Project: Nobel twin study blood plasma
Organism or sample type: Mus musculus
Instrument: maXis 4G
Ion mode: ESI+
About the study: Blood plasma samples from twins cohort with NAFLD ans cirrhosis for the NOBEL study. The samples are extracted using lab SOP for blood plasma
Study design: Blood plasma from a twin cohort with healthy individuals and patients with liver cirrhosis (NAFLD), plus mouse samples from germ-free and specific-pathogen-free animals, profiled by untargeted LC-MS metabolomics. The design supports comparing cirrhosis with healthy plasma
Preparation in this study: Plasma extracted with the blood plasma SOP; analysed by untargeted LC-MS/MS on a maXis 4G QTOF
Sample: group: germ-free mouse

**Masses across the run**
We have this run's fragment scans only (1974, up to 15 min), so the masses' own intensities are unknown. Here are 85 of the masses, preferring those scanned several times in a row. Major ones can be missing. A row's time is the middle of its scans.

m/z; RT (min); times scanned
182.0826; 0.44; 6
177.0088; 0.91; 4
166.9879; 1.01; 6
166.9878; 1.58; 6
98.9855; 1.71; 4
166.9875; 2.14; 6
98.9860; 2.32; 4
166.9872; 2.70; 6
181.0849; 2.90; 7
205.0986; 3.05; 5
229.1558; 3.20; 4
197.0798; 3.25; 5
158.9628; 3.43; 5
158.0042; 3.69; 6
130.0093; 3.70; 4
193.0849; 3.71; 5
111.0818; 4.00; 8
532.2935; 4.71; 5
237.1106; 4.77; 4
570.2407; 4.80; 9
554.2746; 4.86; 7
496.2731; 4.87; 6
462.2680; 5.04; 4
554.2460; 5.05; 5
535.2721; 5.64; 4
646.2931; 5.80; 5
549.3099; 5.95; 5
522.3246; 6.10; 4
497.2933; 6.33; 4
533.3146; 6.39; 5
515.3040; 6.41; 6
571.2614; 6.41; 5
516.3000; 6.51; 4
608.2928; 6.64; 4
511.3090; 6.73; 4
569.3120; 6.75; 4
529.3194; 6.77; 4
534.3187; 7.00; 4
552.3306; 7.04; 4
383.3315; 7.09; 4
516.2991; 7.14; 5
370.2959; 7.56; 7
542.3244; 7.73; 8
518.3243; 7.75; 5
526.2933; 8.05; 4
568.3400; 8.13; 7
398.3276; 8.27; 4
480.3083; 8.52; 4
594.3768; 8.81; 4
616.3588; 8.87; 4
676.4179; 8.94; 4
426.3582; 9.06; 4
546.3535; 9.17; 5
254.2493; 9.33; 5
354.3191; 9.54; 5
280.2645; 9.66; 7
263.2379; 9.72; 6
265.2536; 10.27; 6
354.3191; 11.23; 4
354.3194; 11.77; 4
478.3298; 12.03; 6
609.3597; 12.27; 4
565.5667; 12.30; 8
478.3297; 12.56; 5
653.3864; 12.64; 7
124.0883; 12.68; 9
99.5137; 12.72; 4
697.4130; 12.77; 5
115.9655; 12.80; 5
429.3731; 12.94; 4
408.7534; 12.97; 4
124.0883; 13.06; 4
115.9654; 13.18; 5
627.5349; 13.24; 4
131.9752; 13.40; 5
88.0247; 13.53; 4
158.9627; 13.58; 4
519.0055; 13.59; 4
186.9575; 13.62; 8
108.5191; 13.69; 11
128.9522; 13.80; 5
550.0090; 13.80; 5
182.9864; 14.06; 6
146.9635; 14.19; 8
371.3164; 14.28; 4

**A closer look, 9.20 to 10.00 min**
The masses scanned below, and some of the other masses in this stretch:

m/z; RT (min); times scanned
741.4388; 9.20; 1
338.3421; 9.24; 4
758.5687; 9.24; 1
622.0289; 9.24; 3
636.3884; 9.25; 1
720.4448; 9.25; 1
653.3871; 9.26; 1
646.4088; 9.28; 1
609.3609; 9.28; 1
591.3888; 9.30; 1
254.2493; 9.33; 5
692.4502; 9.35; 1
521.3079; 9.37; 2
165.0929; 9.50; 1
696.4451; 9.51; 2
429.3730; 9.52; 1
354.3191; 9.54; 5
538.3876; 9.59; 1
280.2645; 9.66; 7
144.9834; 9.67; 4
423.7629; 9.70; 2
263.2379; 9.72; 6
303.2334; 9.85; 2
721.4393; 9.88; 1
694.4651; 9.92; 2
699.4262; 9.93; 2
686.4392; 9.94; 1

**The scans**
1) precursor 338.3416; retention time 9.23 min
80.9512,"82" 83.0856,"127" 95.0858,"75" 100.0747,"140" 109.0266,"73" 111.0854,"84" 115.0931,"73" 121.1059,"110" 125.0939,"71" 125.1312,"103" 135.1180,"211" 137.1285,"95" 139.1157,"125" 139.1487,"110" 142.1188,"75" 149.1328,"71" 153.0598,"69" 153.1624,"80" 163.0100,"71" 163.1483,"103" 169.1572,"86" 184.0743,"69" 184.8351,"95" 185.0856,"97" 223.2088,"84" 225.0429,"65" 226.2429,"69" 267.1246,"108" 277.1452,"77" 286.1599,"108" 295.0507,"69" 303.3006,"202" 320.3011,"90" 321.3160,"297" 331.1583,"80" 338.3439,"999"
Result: The ion is C22H44NO+.

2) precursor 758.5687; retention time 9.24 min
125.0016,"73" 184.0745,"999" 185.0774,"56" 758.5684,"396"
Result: Tentatively the lipid PC 34:2 (C42H80NO8P, [M+H]+).
Peaks: 184.0745 C5H15NO4P+ | 758.5684 precursor

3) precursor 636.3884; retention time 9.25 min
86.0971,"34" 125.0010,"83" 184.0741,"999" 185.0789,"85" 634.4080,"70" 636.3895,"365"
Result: The ion is C31H59NO10P+. Class: Glycerophospholipids.
Peaks: 125.0010 C2H6O4P+ | 184.0741 C5H15NO4P+ | 636.3895 precursor

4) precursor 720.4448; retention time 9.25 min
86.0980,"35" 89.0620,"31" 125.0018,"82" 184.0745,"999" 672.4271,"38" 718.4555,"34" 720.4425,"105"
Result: Tentatively the lipid PC 28:3;O3 (C36H66NO11P, [M+H]+).
Peaks: 184.0745 C5H15NO4P+ | 720.4425 precursor

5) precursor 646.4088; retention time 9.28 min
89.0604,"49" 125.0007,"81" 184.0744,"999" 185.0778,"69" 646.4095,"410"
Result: Best ion formula, uncertain: C33H61NO9P+.
Peaks: 125.0007 C2H6O4P+ | 184.0744 C5H15NO4P+ | 646.4095 precursor

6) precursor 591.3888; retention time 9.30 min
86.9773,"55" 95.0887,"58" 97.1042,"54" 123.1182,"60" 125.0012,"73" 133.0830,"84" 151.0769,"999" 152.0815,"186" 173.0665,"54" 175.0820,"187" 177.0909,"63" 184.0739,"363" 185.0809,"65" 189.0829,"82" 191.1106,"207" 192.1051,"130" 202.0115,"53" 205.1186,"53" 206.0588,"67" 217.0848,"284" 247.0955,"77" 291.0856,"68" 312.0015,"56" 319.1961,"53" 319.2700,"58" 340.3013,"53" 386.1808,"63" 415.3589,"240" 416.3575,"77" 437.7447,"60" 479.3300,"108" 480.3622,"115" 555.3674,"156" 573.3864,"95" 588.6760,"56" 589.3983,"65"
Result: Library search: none. Formula: undetermined. Mass differences fit C6H8O6 to 415.3589. Small ions: 123.1182 C9H15+.

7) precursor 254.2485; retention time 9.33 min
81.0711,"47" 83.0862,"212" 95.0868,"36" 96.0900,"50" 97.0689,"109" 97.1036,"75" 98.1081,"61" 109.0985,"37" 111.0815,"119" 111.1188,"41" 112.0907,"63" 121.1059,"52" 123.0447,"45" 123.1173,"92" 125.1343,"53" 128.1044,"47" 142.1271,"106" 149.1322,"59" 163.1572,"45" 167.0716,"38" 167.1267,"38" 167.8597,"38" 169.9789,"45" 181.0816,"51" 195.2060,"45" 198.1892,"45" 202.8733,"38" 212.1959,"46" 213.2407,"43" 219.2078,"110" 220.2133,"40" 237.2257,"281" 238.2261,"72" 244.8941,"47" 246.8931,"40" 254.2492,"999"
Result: The ion is C16H32NO+.

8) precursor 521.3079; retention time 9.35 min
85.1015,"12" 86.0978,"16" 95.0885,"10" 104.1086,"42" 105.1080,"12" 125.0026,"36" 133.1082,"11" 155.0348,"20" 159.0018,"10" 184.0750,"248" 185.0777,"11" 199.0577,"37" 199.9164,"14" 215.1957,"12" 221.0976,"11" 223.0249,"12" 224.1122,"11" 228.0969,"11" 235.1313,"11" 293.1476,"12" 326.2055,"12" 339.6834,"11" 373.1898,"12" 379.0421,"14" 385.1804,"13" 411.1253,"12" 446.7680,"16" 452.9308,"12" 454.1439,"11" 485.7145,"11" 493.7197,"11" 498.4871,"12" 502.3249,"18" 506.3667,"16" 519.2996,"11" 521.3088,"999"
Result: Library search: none. Candidate ion formulas, none certain: C24H45N2O10+, score 0.11. Small ions: 104.1086 C5H14NO+, 86.0978 C5H12N+. Often a marker: 104.1086 (choline); isomers are possible.

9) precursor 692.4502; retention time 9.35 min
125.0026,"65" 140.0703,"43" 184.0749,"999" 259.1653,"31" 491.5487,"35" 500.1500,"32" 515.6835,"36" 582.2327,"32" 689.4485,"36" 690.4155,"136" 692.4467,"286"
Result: Ion C35H67NO10P+, likely [M+H]+ of C35H66NO10P; structure open.
Peaks: 184.0749 C5H15NO4P+ | 692.4467 precursor

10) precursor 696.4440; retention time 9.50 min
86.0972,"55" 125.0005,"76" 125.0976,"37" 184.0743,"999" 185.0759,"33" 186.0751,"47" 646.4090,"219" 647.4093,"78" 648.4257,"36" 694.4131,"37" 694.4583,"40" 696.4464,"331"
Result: Best ion formula, uncertain: C34H67NO11P+. Another ion of the same compound would help confirm this.
Peaks: 86.0972 C5H12N+ | 125.0005 C2H6O4P+ | 184.0743 C5H15NO4P+ | 646.4090 C33H61NO9P+ | 696.4464 precursor

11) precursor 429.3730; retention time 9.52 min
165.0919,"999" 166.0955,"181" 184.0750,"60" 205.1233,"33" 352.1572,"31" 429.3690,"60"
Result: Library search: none. Candidate ion formulas, none certain: C29H49O2+, score 0.35.

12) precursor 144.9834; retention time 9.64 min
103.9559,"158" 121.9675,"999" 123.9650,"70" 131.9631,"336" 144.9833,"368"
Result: Best ion formula, uncertain: C5H2N2NaS+. The call may need more than this one scan. Some main peaks are unassigned, so the spectrum may be mixed.

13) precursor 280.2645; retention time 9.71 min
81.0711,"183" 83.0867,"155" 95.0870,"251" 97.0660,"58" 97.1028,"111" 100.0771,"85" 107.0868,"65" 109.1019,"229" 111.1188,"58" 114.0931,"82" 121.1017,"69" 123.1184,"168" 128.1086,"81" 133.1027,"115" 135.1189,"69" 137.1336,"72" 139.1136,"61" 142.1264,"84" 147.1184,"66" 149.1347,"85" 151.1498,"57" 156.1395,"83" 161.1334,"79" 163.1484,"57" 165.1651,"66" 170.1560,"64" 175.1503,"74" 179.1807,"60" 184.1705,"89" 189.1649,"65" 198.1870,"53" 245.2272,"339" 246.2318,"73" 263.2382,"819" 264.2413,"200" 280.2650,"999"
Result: Likely the lipid FA 18:2 amide (C18H33NO, [M+H]+).
Peaks: 81.0711 C6H9+ loss of C12H25NO | 83.0867 C6H11+ loss of C12H23NO | 95.0870 C7H11+ loss of C11H23NO | 97.0660 C6H9O+ loss of C12H25N | 100.0771 C5H10NO+ loss of C13H24 | 107.0868 C8H11+ loss of C10H23NO | 109.1019 C8H13+ loss of C10H21NO | 121.1017 C9H13+ loss of C9H21NO | 123.1184 C9H15+ loss of C9H19NO | 128.1086 C7H14NO+ loss of C11H20 | 133.1027 C10H13+ | 137.1336 C10H17+ loss of C8H17NO | 139.1136 C9H15O+ loss of C9H19N | 147.1184 C11H15+ | 151.1498 C11H19+ loss of C7H15NO | 156.1395 C9H18NO+ loss of C9H16 | 163.1484 C12H19+ loss of C6H15NO | 165.1651 C12H21+ loss of C6H13NO | 170.1560 C10H20NO+ loss of C8H14 | 179.1807 C13H23+ loss of C5H11NO | 184.1705 C11H22NO+ loss of C7H12 | 198.1870 C12H24NO+ loss of C6H10 | 245.2272 C18H29+ loss of H2O + NH3 | 263.2382 C18H31O+ loss of NH3 | 280.2650 precursor

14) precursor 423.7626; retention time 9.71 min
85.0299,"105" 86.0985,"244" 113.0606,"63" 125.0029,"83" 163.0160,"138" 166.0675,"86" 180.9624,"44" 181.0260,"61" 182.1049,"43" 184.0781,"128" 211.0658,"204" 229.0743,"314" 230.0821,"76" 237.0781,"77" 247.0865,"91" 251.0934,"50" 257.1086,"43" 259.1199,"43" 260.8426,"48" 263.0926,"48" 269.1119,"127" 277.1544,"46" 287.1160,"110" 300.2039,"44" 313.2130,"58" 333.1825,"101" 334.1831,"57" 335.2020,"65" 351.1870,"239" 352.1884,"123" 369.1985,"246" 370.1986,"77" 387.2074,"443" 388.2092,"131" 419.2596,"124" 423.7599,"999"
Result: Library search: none. Formula: undetermined. Small ions: 113.0606 C6H9O2+, 85.0299 C4H5O2+.

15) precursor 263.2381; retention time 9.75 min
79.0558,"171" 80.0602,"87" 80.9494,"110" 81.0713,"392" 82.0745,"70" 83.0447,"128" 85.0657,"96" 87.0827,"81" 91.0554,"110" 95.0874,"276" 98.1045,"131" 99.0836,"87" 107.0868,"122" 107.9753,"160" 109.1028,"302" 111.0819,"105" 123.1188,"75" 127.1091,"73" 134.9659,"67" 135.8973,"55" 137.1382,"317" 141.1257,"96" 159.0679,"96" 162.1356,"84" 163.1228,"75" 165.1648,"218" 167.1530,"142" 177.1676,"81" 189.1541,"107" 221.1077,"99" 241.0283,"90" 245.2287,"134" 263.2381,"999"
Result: Appears at about the same time as scan 13, and the two masses fit one molecule, C18H33NO, as [M+H]+ there and [M+H-NH3]+ here. That would make the ion C18H31O+.

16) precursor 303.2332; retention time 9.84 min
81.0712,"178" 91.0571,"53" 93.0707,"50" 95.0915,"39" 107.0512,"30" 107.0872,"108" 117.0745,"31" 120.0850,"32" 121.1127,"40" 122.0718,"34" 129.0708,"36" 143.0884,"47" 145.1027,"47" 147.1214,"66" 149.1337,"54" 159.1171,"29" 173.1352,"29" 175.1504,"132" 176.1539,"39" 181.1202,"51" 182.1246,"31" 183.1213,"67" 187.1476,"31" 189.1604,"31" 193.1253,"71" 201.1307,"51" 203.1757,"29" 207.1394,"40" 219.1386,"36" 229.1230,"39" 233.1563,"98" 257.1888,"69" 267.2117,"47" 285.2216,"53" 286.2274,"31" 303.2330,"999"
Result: The ion is C20H31O2+.

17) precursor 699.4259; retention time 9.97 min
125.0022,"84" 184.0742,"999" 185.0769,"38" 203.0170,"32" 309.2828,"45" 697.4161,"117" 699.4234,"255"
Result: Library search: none. Candidate ion formulas, none certain: C42H56FN4O4+, score 0.16.

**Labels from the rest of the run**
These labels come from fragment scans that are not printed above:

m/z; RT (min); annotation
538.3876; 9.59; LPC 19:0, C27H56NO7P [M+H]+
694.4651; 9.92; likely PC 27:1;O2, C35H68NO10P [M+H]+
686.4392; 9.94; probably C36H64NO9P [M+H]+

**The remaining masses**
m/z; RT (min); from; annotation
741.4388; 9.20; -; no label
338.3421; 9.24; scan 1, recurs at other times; probably C22H44NO+ (perhaps background, or a peak's tail)
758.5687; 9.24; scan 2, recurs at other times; tentatively PC 34:2, C42H80NO8P [M+H]+ (perhaps background, or a peak's tail)
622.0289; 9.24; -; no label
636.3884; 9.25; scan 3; C31H59NO10P+
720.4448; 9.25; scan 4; tentatively PC 28:3;O3, C36H66NO11P [M+H]+
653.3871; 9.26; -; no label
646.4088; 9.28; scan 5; tentatively C33H61NO9P+
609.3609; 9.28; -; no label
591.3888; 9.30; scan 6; no label
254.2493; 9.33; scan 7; probably C16H32NO+
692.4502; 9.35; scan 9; probably C35H66NO10P [M+H]+
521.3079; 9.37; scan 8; no label
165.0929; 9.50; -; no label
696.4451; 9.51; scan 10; tentatively C34H67NO11P+
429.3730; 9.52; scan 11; no label
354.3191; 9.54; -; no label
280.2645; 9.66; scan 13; likely FA 18:2 amide, C18H33NO [M+H]+
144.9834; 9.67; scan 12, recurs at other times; tentatively C5H2N2NaS+ (the spectrum may be mixed) (perhaps background, or a peak's tail)
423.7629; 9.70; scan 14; no label
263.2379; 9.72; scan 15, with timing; probably [M+H-NH3]+ of the molecule that gives 280.2645 (likely FA 18:2 amide)
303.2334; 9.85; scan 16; probably C20H31O2+
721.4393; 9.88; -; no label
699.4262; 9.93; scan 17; no label

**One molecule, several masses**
- At 9.66 min, 2 masses probably come from one molecule, likely FA 18:2 amide (C18H33NO): 280.2645 [M+H]+ and 263.2379 [M+H-NH3]+.